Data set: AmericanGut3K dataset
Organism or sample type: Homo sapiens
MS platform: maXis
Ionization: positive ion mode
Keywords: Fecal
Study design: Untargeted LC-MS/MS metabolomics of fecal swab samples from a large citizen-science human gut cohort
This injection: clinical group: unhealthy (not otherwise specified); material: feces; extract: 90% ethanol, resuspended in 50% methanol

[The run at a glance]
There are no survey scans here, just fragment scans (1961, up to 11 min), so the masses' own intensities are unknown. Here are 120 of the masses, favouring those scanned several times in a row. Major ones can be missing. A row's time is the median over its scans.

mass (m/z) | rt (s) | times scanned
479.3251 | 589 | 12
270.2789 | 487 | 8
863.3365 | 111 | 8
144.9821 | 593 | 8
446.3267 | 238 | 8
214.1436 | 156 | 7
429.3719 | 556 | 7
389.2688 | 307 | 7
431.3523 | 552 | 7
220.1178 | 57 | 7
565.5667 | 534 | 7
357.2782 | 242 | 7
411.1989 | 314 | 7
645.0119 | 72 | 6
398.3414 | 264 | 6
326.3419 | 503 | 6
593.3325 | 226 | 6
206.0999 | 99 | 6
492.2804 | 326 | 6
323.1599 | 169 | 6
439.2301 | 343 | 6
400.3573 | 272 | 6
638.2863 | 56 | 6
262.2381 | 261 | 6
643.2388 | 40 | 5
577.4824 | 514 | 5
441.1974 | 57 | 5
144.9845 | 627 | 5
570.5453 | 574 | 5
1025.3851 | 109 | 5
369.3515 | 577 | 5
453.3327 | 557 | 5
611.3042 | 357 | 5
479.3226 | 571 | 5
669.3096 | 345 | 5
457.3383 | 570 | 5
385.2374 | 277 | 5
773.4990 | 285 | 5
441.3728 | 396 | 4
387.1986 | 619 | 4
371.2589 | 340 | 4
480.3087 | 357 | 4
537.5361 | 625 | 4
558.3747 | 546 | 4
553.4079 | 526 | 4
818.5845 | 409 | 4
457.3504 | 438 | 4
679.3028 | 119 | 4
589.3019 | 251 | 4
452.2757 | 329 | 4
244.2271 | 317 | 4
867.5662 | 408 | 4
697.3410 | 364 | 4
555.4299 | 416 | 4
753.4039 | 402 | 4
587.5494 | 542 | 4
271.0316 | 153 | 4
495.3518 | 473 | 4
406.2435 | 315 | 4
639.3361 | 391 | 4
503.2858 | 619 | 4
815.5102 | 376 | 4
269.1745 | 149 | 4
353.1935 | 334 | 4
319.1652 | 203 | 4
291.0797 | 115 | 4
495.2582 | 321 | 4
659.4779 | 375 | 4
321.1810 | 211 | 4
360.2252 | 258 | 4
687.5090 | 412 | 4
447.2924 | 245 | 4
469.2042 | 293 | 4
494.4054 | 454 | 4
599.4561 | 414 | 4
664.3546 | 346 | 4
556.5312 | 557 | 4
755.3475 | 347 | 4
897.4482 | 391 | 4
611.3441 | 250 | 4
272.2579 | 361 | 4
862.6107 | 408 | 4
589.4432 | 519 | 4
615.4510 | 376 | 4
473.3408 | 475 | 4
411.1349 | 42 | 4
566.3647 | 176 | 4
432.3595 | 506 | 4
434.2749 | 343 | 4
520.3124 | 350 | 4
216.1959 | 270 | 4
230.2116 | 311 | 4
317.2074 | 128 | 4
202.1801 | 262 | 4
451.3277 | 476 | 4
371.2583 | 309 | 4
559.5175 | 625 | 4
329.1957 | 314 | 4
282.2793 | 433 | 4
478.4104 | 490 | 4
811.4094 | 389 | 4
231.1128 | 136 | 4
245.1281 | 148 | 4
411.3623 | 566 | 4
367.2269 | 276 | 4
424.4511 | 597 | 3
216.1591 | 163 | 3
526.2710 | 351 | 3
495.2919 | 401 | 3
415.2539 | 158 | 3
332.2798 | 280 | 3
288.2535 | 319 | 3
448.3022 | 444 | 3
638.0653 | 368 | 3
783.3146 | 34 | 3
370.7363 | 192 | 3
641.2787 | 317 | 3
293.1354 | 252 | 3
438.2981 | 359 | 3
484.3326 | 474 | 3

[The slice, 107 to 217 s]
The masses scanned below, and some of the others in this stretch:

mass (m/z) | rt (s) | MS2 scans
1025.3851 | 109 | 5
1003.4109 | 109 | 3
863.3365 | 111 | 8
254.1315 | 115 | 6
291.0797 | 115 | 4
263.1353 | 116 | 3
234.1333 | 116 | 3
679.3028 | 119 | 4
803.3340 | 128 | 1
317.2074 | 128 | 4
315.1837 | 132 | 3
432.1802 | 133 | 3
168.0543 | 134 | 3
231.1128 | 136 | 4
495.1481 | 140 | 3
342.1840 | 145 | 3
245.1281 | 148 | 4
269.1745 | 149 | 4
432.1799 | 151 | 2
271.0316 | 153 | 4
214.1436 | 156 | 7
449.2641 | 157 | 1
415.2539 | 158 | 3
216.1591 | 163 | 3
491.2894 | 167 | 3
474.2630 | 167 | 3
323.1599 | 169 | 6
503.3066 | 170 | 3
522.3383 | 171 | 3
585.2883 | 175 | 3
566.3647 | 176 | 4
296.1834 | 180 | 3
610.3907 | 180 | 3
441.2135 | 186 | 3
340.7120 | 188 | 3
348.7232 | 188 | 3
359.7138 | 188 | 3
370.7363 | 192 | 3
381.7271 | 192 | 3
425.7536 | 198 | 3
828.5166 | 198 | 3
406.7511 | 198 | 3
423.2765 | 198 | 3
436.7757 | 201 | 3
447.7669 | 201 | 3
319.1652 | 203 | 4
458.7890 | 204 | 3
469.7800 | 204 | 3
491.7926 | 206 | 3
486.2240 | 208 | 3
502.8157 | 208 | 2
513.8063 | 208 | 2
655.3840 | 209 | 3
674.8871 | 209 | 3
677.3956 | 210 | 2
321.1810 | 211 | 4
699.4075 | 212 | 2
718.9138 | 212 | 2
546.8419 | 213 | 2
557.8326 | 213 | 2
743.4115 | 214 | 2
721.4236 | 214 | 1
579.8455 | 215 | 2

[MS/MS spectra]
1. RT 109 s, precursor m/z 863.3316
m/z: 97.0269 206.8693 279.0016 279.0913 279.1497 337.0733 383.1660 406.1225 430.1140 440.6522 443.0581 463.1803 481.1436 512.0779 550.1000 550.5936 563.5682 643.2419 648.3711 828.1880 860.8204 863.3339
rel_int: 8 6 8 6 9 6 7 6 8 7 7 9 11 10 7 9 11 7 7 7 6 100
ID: Tentative composition C33H60NaO24+. This ion alone may not settle the call.

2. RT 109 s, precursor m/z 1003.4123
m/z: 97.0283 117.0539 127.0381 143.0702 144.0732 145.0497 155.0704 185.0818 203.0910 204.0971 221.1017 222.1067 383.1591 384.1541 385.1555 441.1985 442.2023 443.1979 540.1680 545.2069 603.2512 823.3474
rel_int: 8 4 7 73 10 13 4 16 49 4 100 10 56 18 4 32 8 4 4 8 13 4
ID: Small ions: 143.0702 C7H11O3+, 97.0283 C5H5O2+. No formula scored well. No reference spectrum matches.

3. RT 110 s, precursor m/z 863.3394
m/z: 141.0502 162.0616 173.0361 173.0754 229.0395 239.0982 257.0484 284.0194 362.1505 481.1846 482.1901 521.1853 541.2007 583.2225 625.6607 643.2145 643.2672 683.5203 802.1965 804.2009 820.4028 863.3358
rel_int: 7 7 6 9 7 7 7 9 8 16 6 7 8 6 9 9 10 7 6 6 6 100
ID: Tentative composition C33H60NaO24+. This ion alone may not settle the call.

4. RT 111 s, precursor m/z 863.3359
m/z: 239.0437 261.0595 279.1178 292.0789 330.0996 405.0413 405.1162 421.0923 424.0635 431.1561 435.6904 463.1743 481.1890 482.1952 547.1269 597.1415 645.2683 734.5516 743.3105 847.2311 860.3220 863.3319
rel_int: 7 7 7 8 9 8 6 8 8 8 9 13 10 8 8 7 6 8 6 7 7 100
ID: Likely formula C33H60O24 ([M+Na]+, ion C33H60NaO24+). This ion alone may not settle the call.
Peak formulas, by exact mass:
  261.0595: C10H13O8+
  292.0789: C11H16O9+•
  421.0923: C23H17O8+
  424.0635: C18H16O12+•
  431.1561: C19H27O11+
  463.1743: C27H27O7+
  863.3319: precursor

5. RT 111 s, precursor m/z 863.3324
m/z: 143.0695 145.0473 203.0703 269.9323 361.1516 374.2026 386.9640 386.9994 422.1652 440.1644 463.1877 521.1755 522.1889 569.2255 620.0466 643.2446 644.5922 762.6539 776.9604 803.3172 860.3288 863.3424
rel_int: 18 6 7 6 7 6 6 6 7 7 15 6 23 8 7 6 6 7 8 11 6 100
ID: Tentative composition C33H60NaO24+. This ion alone may not settle the call.
Peak formulas, by exact mass:
  143.0695: C7H11O3+
  145.0473: C4H10NaO4+
  203.0703: C12H11O3+
  374.2026: C29H26+•
  569.2255: C20H41O18+
  643.2446: C26H43O18+
  863.3424: precursor

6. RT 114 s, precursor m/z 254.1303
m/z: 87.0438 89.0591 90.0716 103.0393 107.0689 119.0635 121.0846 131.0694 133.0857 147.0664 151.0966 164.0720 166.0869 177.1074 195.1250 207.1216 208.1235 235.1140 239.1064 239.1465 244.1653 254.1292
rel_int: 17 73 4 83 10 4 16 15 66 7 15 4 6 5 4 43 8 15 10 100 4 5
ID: No formula scored well. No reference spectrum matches.

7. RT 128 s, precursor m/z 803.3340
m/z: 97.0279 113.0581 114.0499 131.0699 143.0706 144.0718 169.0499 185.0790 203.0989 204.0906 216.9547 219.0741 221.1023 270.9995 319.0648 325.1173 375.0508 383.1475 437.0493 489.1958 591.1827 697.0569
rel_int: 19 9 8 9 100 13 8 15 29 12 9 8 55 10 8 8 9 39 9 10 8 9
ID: Small ions: 143.0706 C7H11O3+, 131.0699 C6H11O3+. No formula scored well. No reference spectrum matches.

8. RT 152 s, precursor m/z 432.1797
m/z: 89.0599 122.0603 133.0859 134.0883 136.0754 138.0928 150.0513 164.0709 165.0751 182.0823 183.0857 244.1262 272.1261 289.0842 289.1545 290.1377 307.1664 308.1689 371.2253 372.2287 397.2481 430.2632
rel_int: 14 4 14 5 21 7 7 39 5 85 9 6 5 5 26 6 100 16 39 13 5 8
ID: Small ions: 136.0754 C8H10NO+, 133.0859 C6H13O3+, 89.0599 C4H9O2+. Possible markers: 136.0754 (tyrosine immonium). No formula scored well. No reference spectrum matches.

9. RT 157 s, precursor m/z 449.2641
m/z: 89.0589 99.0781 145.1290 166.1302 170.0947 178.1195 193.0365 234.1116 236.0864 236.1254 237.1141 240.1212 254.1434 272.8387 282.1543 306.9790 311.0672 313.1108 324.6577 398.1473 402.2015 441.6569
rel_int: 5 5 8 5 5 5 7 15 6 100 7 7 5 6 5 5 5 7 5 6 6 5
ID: Tentative composition C24H37N2O6+.
Peak formulas, by exact mass:
  234.1116: C13H16NO3+

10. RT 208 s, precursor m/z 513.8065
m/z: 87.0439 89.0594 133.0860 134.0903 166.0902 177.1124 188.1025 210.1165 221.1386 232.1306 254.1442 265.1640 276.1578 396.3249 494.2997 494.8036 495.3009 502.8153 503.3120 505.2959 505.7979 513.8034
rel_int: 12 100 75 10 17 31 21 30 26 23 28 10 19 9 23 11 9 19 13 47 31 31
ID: Small ions: 133.0860 C6H13O3+, 89.0594 C4H9O2+, 87.0439 C4H7O2+. Possible markers: 133.0860 (polyethylene glycol unit), 89.0594 (polyethylene glycol unit). No formula scored well. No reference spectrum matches.

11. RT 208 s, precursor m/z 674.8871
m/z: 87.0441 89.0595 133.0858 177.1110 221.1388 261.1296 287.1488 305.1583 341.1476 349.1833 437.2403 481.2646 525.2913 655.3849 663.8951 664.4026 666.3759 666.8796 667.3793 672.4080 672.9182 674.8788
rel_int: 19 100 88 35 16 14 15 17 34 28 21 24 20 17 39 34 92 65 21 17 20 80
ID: Small ions: 133.0858 C6H13O3+, 89.0595 C4H9O2+, 87.0441 C4H7O2+. Possible markers: 133.0858 (polyethylene glycol unit), 89.0595 (polyethylene glycol unit). No formula scored well. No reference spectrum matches.

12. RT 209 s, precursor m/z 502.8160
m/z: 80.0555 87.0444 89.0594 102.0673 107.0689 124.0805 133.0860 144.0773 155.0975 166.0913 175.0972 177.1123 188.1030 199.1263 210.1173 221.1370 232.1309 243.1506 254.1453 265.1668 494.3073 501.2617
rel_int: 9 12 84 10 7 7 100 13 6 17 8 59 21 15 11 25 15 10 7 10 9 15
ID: Small ions: 133.0860 C6H13O3+, 89.0594 C4H9O2+, 87.0444 C4H7O2+. Possible markers: 133.0860 (polyethylene glycol unit), 89.0594 (polyethylene glycol unit). No formula scored well. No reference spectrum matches.

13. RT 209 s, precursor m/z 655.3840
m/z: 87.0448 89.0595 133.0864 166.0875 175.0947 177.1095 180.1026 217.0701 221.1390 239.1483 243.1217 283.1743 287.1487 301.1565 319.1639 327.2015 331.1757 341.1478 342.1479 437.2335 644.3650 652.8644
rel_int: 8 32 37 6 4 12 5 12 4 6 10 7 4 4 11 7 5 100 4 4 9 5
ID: Small ions: 133.0864 C6H13O3+, 89.0595 C4H9O2+. Possible markers: 133.0864 (polyethylene glycol unit), 89.0595 (polyethylene glycol unit). No formula scored well. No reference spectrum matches.

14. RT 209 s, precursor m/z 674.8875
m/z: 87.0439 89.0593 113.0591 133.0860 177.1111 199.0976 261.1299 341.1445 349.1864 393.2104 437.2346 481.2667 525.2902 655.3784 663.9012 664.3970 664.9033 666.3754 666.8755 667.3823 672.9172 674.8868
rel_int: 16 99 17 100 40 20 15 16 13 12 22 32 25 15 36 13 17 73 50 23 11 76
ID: Small ions: 133.0860 C6H13O3+, 89.0593 C4H9O2+, 87.0439 C4H7O2+. Possible markers: 133.0860 (polyethylene glycol unit), 89.0593 (polyethylene glycol unit). No formula scored well. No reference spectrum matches.

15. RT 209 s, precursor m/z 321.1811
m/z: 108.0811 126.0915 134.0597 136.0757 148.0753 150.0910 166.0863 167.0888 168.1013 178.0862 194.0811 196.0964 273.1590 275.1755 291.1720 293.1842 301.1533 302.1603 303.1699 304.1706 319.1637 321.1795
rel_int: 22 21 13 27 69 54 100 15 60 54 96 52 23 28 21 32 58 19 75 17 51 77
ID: The ion is C17H25N2O4+. This scan alone may not settle the call.
Peak formulas, by exact mass:
  108.0811: C7H10N+
  126.0915: C7H12NO+
  134.0597: C8H8NO+
  136.0757: C8H10NO+
  148.0753: C9H10NO+
  150.0910: C9H12NO+
  166.0863: C9H12NO2+
  168.1013: C9H14NO2+
  178.0862: C10H12NO2+
  194.0811: C10H12NO3+
  196.0964: C10H14NO3+
  273.1590: C16H21N2O2+
  275.1755: C16H23N2O2+
  303.1699: C17H23N2O3+
  321.1795: precursor

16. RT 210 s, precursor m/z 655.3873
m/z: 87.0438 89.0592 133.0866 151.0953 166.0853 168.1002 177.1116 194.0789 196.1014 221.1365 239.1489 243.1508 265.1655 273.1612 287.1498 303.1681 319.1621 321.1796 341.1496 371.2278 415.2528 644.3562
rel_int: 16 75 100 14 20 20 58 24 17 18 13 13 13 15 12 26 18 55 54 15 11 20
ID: Tentative composition C31H59O14+. This scan alone may not settle the call.
Peak formulas, by exact mass:
  87.0438: C4H7O2+
  89.0592: C4H9O2+
  133.0866: C6H13O3+
  151.0953: C6H15O4+
  177.1116: C8H17O4+
  239.1489: C10H23O6+
  287.1498: C14H23O6+
  371.2278: C16H35O9+
  415.2528: C18H39O10+

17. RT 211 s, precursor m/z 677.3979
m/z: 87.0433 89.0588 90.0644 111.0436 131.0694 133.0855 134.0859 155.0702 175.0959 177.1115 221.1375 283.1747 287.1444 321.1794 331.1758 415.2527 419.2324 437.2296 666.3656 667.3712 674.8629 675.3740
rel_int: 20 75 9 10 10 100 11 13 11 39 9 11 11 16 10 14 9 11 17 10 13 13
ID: Tentative composition C30H61O16+. This scan alone may not settle the call.
Peak formulas, by exact mass:
  87.0433: C4H7O2+
  89.0588: C4H9O2+
  111.0436: C6H7O2+
  131.0694: C6H11O3+
  133.0855: C6H13O3+
  155.0702: C8H11O3+
  175.0959: C8H15O4+
  177.1115: C8H17O4+
  221.1375: C10H21O5+
  283.1747: C12H27O7+
  331.1758: C16H27O7+
  415.2527: C18H39O10+

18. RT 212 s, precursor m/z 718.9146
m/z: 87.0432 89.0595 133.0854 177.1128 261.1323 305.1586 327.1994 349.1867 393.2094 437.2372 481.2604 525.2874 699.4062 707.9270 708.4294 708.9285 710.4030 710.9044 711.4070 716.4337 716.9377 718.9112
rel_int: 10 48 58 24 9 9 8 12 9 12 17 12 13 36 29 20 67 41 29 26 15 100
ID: Small ions: 89.0595 C4H9O2+, 87.0432 C4H7O2+. Possible markers: 89.0595 (polyethylene glycol unit). No formula scored well. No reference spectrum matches.

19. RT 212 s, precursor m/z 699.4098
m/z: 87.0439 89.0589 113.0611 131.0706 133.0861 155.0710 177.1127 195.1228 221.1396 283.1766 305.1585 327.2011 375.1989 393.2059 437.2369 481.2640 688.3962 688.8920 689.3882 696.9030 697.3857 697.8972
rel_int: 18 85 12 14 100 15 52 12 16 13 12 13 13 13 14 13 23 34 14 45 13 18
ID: Small ions: 133.0861 C6H13O3+, 131.0706 C6H11O3+, 89.0589 C4H9O2+, 87.0439 C4H7O2+. Possible markers: 133.0861 (polyethylene glycol unit), 89.0589 (polyethylene glycol unit). No formula scored well. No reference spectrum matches.

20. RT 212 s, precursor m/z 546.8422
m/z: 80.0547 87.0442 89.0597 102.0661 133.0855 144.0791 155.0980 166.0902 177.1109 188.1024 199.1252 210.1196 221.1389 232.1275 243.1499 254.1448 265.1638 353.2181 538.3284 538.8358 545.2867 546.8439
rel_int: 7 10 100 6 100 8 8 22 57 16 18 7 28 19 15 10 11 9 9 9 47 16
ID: Small ions: 133.0855 C6H13O3+, 102.0661 C3H8N3O+, 89.0597 C4H9O2+, 87.0442 C4H7O2+. Possible markers: 133.0855 (polyethylene glycol unit), 89.0597 (polyethylene glycol unit). No formula scored well. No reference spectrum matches.

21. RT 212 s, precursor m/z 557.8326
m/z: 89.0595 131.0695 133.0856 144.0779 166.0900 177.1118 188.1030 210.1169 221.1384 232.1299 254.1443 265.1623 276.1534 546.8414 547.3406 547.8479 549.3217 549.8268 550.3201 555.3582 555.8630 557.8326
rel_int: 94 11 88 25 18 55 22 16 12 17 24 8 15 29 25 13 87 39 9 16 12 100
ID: Small ions: 133.0856 C6H13O3+, 89.0595 C4H9O2+. Possible markers: 133.0856 (polyethylene glycol unit), 89.0595 (polyethylene glycol unit). No formula scored well. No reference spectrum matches.

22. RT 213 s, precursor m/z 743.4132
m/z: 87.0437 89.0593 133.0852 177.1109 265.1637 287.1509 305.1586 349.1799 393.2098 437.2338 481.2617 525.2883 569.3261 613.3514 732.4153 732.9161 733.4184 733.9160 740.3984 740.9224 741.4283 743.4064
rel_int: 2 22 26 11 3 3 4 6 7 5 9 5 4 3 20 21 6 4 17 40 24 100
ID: Small ions: 89.0593 C4H9O2+, 87.0437 C4H7O2+. Possible markers: 89.0593 (polyethylene glycol unit). No formula scored well. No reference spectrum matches.

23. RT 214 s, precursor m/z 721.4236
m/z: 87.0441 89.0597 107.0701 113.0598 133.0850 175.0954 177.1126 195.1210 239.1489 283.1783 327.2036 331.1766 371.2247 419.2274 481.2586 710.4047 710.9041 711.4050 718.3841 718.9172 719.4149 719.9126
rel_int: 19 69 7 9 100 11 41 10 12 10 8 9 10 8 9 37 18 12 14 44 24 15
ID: Small ions: 113.0598 C6H9O2+, 107.0701 C4H11O3+, 89.0597 C4H9O2+, 87.0441 C4H7O2+. Possible markers: 89.0597 (polyethylene glycol unit). No formula scored well. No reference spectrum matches.

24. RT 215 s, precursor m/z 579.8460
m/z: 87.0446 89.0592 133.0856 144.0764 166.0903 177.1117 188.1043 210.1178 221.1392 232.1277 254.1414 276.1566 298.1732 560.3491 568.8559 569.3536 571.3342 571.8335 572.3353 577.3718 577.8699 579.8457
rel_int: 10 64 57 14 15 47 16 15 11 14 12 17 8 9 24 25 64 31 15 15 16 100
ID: Small ions: 144.0764 C5H10N3O2+, 133.0856 C6H13O3+, 89.0592 C4H9O2+, 87.0446 C4H7O2+. Possible markers: 133.0856 (polyethylene glycol unit), 89.0592 (polyethylene glycol unit). No formula scored well. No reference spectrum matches.

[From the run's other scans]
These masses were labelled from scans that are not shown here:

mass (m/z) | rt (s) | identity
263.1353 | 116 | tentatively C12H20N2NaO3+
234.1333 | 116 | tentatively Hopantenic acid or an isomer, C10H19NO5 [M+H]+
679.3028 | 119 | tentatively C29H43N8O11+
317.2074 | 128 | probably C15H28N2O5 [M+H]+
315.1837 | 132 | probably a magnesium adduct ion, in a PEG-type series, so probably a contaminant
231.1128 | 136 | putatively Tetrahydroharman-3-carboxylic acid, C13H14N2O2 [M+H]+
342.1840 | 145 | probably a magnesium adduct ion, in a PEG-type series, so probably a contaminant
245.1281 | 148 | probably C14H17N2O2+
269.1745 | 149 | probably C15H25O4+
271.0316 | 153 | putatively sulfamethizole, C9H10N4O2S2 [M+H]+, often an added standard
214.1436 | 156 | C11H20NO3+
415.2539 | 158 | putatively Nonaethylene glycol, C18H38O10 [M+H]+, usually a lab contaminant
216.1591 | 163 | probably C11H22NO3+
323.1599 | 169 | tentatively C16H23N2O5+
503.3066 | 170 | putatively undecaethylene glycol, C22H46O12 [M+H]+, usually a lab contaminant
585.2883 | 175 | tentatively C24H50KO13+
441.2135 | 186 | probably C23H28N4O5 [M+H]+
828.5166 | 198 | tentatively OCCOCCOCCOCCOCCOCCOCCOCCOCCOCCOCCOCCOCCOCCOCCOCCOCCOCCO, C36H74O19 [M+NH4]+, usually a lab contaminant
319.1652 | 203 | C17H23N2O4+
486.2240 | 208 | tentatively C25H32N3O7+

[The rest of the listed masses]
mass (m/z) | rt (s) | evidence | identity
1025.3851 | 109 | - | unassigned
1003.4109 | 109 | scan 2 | unassigned
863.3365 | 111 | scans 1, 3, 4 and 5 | probably C33H60O24 [M+Na]+
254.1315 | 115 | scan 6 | unassigned
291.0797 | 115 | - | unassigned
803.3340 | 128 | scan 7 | unassigned
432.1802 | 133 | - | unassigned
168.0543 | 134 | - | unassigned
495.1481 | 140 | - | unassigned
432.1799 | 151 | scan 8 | unassigned
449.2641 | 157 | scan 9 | tentatively C24H37N2O6+
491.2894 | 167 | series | likely an ethoxylated polymer, one of a series 44.026 Da apart in neutral mass
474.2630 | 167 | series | likely an ethoxylated polymer, one of a series 44.026 Da apart in neutral mass
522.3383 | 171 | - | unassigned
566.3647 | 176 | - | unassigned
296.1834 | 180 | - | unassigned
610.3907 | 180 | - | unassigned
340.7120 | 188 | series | likely an ethoxylated polymer, one of a series 44.026 Da apart in neutral mass
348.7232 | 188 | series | likely an ethoxylated polymer, one of a series 44.026 Da apart in neutral mass
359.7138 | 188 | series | likely an ethoxylated polymer, one of a series 44.026 Da apart in neutral mass
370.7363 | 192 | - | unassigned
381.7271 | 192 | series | likely an ethoxylated polymer, one of a series 44.026 Da apart in neutral mass
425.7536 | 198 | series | likely an ethoxylated polymer, one of a series 44.026 Da apart in neutral mass
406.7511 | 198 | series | likely an ethoxylated polymer, one of a series 44.026 Da apart in neutral mass
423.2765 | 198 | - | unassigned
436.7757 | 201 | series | likely an ethoxylated polymer, one of a series 44.026 Da apart in neutral mass
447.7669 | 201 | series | likely an ethoxylated polymer, one of a series 44.026 Da apart in neutral mass
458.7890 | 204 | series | likely an ethoxylated polymer, one of a series 44.026 Da apart in neutral mass
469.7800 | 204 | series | likely an ethoxylated polymer, one of a series 44.026 Da apart in neutral mass
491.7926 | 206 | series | likely an ethoxylated polymer, one of a series 44.026 Da apart in neutral mass
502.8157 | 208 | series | likely an ethoxylated polymer, one of a series 44.026 Da apart in neutral mass
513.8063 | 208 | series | likely an ethoxylated polymer, one of a series 44.026 Da apart in neutral mass
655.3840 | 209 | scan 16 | tentatively C31H59O14+, in a PEG-type series, so probably a contaminant
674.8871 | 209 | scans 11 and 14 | unassigned
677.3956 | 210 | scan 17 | tentatively C30H61O16+, in a PEG-type series, so probably a contaminant
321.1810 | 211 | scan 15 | probably C17H25N2O4+
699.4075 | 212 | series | likely an ethoxylated polymer, one of a series 44.026 Da apart in neutral mass
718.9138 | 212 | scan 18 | unassigned
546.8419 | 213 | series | likely an ethoxylated polymer, one of a series 44.026 Da apart in neutral mass
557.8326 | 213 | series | likely an ethoxylated polymer, one of a series 44.026 Da apart in neutral mass
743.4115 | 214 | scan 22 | unassigned
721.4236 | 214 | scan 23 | unassigned
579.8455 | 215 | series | likely an ethoxylated polymer, one of a series 44.026 Da apart in neutral mass